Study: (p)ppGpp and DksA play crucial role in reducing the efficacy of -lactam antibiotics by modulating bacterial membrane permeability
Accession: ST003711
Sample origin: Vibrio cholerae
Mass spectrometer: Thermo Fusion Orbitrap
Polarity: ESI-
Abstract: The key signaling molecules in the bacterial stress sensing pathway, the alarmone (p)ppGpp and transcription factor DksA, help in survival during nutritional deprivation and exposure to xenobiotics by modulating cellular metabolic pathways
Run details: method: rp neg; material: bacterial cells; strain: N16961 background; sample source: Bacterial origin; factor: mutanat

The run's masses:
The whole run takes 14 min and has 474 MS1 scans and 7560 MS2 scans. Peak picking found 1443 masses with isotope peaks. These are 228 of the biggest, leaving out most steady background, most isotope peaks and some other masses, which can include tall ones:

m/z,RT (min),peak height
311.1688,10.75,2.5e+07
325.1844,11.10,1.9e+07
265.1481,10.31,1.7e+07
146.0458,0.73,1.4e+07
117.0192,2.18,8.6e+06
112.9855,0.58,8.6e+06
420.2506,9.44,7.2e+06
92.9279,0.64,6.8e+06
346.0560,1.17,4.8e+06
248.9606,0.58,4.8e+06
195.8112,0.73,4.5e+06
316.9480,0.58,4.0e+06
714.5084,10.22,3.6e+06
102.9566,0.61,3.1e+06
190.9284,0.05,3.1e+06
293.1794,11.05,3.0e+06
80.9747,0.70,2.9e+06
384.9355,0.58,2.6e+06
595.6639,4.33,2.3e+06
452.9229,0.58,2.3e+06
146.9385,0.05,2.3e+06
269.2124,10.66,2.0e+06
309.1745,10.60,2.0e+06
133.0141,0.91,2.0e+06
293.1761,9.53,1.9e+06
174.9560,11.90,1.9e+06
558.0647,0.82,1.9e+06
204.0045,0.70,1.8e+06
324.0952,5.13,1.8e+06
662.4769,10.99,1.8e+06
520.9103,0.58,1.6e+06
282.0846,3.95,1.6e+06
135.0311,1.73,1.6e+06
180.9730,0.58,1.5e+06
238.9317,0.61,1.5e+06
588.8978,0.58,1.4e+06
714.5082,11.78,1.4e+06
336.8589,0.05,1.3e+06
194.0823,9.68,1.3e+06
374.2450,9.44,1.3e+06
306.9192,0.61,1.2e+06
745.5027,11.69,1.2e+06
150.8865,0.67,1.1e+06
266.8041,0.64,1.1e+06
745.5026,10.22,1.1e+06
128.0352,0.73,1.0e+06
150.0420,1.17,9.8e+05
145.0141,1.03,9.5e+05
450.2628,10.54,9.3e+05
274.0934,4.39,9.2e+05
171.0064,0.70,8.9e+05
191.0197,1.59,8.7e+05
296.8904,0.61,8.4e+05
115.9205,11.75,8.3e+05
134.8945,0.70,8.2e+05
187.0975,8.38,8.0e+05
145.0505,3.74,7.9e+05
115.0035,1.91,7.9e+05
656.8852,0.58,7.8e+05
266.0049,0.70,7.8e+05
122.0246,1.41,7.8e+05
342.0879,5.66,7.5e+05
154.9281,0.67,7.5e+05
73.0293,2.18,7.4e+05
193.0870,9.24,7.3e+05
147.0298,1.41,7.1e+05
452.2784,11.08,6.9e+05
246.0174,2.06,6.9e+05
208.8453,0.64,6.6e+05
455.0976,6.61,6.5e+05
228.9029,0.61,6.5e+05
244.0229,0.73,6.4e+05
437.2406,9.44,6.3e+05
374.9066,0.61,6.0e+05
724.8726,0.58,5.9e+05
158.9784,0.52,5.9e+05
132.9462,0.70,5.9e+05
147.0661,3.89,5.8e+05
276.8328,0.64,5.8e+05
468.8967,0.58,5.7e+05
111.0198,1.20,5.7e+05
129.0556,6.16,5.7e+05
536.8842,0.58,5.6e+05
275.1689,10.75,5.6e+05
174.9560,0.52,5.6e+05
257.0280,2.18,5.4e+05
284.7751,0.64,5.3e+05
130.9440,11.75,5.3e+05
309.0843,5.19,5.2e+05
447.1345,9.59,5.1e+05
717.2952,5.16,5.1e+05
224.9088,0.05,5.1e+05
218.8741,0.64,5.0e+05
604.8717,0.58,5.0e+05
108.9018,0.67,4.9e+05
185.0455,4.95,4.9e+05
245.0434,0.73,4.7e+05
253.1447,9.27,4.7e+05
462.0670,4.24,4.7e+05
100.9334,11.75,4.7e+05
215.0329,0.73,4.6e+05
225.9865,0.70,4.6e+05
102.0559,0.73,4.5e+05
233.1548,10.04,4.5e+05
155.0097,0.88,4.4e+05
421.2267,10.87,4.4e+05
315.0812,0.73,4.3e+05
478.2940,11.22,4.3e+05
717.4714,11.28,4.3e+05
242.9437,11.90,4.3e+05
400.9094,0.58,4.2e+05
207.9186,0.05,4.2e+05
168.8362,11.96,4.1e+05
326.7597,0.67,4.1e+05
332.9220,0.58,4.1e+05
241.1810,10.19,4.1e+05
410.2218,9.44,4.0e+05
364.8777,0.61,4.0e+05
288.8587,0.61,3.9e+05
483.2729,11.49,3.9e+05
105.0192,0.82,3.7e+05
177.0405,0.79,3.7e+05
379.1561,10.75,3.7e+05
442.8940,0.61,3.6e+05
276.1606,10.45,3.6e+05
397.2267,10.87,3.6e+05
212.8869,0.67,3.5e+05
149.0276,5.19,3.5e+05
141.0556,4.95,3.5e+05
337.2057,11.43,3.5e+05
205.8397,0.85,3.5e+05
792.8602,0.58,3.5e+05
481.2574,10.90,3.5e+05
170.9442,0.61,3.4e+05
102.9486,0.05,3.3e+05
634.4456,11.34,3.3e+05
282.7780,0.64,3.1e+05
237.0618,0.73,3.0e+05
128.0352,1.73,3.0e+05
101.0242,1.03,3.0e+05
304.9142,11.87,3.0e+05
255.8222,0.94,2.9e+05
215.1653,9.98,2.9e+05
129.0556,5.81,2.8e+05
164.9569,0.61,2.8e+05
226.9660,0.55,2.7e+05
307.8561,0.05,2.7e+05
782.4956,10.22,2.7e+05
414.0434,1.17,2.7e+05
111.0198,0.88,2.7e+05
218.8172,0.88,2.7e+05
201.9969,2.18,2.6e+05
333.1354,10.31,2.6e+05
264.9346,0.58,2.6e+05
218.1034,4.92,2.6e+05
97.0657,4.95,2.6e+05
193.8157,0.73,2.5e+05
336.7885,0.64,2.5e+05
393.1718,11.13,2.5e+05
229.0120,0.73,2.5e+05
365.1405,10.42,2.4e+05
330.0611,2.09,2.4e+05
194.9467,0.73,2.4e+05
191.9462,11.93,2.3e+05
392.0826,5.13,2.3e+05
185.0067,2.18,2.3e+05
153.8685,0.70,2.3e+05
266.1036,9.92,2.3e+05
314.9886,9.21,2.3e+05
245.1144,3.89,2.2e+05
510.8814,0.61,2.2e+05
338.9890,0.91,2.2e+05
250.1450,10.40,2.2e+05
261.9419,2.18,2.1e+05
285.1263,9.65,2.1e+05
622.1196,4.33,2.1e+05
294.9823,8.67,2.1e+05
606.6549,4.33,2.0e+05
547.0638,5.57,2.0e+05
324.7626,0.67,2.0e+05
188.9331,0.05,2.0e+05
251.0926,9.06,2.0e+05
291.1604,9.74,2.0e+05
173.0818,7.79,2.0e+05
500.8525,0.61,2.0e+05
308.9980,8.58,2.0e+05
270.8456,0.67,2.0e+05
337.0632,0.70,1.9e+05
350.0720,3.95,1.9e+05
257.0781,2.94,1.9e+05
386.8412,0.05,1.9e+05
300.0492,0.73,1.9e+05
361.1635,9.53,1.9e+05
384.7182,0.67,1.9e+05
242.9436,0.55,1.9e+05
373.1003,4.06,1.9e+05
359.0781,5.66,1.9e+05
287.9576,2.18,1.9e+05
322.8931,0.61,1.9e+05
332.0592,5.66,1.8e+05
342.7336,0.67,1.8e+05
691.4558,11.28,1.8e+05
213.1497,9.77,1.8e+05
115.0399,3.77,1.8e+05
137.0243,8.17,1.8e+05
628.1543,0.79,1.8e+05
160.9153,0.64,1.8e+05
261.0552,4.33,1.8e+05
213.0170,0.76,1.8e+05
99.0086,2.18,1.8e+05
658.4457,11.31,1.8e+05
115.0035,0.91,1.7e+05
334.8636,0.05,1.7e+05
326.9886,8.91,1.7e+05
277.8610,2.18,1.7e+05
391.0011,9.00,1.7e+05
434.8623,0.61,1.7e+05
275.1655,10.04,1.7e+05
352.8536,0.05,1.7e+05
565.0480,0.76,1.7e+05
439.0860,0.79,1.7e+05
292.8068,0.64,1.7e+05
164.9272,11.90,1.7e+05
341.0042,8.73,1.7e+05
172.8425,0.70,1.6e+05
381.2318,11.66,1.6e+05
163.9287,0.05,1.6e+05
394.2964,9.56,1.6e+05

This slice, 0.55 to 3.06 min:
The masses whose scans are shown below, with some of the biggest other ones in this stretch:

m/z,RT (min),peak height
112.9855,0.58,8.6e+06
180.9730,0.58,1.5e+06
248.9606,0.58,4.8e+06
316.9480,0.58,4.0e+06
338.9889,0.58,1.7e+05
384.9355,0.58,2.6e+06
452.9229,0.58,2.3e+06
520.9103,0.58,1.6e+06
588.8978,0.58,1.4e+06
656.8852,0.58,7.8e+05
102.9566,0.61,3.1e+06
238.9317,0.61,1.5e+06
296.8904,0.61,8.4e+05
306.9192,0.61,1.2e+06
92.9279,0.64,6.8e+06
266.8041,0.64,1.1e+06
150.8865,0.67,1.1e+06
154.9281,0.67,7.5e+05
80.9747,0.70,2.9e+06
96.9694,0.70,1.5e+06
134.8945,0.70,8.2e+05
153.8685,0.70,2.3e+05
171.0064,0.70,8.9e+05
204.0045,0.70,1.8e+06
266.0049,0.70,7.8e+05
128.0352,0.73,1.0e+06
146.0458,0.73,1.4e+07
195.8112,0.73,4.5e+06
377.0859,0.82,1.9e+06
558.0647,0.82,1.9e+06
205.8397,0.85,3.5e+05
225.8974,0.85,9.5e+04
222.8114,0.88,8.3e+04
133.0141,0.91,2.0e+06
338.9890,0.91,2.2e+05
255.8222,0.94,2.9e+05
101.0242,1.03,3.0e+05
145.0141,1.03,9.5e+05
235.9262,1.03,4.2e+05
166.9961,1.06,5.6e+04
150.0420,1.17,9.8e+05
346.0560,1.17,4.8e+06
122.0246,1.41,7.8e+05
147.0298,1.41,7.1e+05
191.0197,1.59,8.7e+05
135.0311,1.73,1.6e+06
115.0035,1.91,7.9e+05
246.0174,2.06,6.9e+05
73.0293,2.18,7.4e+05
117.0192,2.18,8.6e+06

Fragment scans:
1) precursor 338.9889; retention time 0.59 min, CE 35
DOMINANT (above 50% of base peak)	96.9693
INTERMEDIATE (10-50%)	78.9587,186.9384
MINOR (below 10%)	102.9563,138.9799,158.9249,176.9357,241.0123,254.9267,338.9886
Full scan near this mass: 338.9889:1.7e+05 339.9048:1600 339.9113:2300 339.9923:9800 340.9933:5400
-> C6H13O12P2-; most likely C6H14O12P2 as [M-H]-. No structure assigned. Estimated probability 0.99.
Peaks:
  78.9587 O3P-
  96.9693 H2O4P-
  241.0123 C6H10O8P-
  338.9886 C6H13O12P2- (precursor)

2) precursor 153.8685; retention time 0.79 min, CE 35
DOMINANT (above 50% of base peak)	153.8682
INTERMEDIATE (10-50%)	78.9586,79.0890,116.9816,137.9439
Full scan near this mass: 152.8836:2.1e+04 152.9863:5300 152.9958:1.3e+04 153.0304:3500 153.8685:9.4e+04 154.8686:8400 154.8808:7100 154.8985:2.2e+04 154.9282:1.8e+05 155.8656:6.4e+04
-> Reads as inorganic or metal-containing ion. Estimated probability 0.65.

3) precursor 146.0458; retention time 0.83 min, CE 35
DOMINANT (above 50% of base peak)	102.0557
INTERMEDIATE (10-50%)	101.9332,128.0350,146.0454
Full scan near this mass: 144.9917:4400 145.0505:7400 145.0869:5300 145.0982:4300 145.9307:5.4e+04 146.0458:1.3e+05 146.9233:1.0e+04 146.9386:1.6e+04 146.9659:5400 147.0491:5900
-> Best structure, with high confidence: glutamic acid, NC(CCC(=O)O)C(=O)O (C5H9NO4, [M-H]-). Estimated probability 0.93. Likely class: Carboxylic acids and derivatives.
Candidates for C5H9NO4 [M-H]-, with the chance of each:
  glutamic acid, NC(CCC(=O)O)C(=O)O: 93%
  other: 7%
Peaks:
  102.0557 C4H8NO2-
  128.0350 C5H6NO3-
  146.0454 C5H8NO4- (precursor)

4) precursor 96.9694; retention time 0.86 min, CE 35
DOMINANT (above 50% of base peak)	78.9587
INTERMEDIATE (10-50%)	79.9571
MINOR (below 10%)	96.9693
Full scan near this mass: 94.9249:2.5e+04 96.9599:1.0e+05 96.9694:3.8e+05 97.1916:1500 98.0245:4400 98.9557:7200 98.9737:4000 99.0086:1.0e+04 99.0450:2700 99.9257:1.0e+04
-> The ion is H2O4P-. May be an in-source fragment. Estimated probability 0.94.
Peaks:
  78.9587 O3P-
  96.9693 H2O4P- (precursor)

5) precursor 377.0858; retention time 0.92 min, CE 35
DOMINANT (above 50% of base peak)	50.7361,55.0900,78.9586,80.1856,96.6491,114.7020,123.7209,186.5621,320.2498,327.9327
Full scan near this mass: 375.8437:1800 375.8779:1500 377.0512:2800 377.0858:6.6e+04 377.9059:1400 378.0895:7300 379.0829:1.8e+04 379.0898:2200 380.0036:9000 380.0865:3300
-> The ion is C11H22O12P-. Much of the strong signal is not assigned to this ion.

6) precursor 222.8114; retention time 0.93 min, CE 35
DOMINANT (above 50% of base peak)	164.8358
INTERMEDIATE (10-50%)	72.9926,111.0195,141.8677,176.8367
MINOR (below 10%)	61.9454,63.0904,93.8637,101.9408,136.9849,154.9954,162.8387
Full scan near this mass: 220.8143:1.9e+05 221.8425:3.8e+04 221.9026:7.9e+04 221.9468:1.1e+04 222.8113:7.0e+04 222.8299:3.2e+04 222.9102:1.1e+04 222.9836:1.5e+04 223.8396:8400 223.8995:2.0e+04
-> Reads as inorganic or metal-containing ion. Estimated probability 0.80. The spectrum may be mixed.

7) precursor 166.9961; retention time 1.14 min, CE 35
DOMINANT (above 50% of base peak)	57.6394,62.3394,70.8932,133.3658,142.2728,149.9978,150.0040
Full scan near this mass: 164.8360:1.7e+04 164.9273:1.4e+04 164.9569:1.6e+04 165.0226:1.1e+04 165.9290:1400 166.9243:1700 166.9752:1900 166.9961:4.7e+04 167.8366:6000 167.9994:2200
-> The ion is C5H4NaO5-. This ion alone may not settle the call. Much of the strong signal is not assigned to this ion.

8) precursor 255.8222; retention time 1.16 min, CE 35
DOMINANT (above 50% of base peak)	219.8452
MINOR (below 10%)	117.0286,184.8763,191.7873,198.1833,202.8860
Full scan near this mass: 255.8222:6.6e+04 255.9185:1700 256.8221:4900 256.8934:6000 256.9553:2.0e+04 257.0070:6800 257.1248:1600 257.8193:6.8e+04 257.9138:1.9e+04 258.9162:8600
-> Reads as inorganic or metal-containing ion. Estimated probability 0.80.

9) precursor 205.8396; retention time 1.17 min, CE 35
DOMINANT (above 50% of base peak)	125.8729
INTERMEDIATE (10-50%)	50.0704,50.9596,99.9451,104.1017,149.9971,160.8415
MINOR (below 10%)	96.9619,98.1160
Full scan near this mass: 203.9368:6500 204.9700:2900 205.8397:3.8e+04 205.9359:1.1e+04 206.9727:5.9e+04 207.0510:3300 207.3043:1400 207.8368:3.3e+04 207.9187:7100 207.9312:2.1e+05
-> Reads as inorganic or metal-containing ion. Estimated probability 0.80.

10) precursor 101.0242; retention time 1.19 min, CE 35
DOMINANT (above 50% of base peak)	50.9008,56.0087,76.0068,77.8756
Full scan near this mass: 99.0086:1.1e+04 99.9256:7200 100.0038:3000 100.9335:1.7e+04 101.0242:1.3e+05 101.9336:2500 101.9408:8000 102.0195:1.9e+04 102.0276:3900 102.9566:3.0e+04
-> Tentative composition C4H5O3-. May be an in-source fragment. Much of the strong signal is not assigned to this ion.

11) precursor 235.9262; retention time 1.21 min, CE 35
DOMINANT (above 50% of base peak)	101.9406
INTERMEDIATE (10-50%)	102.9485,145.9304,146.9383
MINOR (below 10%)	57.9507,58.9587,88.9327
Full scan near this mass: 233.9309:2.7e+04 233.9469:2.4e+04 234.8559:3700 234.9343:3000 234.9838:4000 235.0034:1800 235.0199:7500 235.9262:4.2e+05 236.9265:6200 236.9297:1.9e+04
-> Reads as inorganic or metal-containing ion. Estimated probability 0.80.

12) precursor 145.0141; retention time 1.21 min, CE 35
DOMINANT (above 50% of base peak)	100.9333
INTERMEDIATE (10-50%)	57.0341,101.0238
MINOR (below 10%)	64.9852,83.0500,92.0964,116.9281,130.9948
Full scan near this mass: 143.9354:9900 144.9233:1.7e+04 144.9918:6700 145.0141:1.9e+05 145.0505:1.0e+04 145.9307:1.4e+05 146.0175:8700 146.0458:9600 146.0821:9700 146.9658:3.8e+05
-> C5H5O5-; most likely C5H6O5 as [M-H]-. No structure assigned. Much of the strong signal is not assigned to this ion.

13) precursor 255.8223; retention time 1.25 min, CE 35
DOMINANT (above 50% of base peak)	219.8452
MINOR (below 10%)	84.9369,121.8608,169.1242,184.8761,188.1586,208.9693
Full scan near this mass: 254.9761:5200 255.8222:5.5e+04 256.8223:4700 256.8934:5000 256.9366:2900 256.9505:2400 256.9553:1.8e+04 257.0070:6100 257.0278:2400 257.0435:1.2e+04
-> Reads as inorganic or metal-containing ion. Estimated probability 0.65.

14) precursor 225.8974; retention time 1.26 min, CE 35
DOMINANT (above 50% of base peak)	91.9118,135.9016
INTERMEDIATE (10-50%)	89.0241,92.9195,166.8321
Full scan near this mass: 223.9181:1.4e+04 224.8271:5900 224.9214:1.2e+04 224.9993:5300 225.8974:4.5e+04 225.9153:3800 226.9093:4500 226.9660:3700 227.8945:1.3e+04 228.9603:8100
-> Reads as inorganic or metal-containing ion. Estimated probability 0.80.

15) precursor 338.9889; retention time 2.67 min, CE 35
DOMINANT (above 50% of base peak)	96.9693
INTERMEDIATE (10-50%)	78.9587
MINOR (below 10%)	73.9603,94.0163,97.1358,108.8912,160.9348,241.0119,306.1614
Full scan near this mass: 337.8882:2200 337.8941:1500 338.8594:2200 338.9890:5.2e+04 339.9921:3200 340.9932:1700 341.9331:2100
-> C6H13O12P2-; most likely C6H14O12P2 as [M-H]-. No structure assigned. Estimated probability 0.96. Likely class: Organooxygen compounds.
Peaks:
  78.9587 O3P-
  96.9693 H2O4P-
  241.0119 C6H10O8P-

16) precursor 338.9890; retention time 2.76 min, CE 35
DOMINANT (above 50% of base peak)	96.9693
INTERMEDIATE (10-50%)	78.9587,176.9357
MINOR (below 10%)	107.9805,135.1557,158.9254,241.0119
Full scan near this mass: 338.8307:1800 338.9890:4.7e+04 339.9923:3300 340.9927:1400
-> C6H13O12P2-; most likely C6H14O12P2 as [M-H]-. No structure assigned. Estimated probability 0.99. Likely class: Organooxygen compounds.
Peaks:
  78.9587 O3P-
  96.9693 H2O4P-
  241.0119 C6H10O8P-

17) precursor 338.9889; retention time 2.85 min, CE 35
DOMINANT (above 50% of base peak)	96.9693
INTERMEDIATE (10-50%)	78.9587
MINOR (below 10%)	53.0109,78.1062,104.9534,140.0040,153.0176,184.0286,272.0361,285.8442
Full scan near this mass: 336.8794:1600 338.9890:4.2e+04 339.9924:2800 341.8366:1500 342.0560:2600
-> C6H13O12P2-; most likely C6H14O12P2 as [M-H]-. No structure assigned. Estimated probability 0.97.
Peaks:
  78.9587 O3P-
  96.9693 H2O4P-

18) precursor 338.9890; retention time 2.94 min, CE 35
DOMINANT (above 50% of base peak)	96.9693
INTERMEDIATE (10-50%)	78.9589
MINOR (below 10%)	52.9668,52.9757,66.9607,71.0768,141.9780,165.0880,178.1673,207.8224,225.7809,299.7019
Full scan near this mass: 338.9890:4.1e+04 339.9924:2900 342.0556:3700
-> C6H13O12P2-; most likely C6H14O12P2 as [M-H]-. No structure assigned. Estimated probability 0.89.
Candidates for C6H14O12P2 [M-H]-, with the chance of each:
  Fosfructose, O=P(O)(O)OCC1OC(O)(COP(=O)(O)O)C(O)C1O: 23%
  Fructose 2,6-bisphosphate, O=P(O)(O)OCC1OC(CO)(OP(=O)(O)O)C(O)C1O: 14%
  Glucose-1,6-diphosphate, O=P(O)(O)OCC1OC(OP(=O)(O)O)C(O)C(O)C1O: 13%
  1,6-di-O-phosphono-fructose, O=C(COP(=O)(O)O)C(O)C(O)C(O)COP(=O)(O)O: 12%
  other: 38%
Peaks:
  78.9589 O3P-
  96.9693 H2O4P-

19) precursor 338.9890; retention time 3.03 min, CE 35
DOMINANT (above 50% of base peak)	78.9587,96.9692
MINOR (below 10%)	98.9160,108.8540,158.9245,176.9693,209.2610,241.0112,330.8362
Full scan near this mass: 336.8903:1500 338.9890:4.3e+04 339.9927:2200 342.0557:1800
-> C6H13O12P2-; most likely C6H14O12P2 as [M-H]-. No structure assigned. Estimated probability 0.97. Likely class: Organooxygen compounds.
Peaks:
  78.9587 O3P-
  96.9692 H2O4P-
  241.0112 C6H10O8P-

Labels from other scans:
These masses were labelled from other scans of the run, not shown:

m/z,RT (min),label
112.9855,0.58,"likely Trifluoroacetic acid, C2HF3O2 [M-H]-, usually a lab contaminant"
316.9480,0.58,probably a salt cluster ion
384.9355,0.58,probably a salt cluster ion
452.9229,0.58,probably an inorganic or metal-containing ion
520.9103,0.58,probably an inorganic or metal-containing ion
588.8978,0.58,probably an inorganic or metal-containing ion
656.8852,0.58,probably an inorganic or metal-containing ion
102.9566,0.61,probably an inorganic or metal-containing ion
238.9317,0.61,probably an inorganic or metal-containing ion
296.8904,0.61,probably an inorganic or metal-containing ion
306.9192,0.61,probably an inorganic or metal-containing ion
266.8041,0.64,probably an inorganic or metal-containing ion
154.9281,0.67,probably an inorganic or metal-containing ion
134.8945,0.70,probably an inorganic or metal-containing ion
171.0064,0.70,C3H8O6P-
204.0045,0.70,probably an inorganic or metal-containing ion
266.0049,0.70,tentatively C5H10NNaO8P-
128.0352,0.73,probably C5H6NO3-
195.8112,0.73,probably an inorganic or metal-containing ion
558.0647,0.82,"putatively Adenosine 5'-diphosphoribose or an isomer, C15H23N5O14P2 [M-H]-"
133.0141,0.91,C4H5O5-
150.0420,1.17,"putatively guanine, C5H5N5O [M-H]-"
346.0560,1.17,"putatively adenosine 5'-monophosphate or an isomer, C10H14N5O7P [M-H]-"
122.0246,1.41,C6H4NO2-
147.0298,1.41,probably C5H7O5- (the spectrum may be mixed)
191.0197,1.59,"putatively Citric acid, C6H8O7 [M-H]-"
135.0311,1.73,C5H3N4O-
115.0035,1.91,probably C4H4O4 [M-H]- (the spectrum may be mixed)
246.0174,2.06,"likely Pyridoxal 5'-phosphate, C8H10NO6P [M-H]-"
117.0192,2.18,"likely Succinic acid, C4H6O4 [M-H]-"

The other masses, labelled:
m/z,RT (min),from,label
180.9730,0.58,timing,"probably [M-H+HCOONa]- of the molecule that gives 112.9855 (likely Trifluoroacetic acid), usually a lab contaminant"
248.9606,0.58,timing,"probably [2M+Na-2H]- of the molecule that gives 112.9855 (likely Trifluoroacetic acid), usually a lab contaminant"
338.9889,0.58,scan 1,probably C6H14O12P2 [M-H]-
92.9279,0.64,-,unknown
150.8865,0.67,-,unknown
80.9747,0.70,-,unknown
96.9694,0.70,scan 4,probably H2O4P-
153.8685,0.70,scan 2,probably an inorganic or metal-containing ion
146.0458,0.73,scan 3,"glutamic acid, C5H9NO4 [M-H]-"
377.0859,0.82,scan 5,probably C11H22O12P- (the spectrum may be mixed)
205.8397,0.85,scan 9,probably an inorganic or metal-containing ion
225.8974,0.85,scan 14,probably an inorganic or metal-containing ion
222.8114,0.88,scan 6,probably an inorganic or metal-containing ion
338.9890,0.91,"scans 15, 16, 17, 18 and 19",probably C6H14O12P2 [M-H]-
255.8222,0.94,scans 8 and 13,probably an inorganic or metal-containing ion
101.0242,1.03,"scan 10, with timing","C4H5O3-, probably an in-source fragment of the molecule that gives 145.0141 (C5H6O5)"
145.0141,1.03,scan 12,probably C5H6O5 [M-H]- (the spectrum may be mixed)
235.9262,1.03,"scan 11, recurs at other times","probably an inorganic or metal-containing ion (perhaps background, or a peak's tail)"
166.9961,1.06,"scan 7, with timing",probably [M+Na-2H]- of the molecule that gives 145.0141 (C5H6O5)
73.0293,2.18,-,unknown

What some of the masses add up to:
- At 0.58 min, 3 masses probably come from one molecule, likely Trifluoroacetic acid (C2HF3O2), usually a lab contaminant: 112.9855 [M-H]-, 180.9730 [M-H+HCOONa]- and 248.9606 [2M+Na-2H]-.
- At 1.03 min, 3 masses probably come from one molecule, C5H6O5: 145.0141 [M-H]-, 166.9961 [M+Na-2H]- and 101.0242 fragment.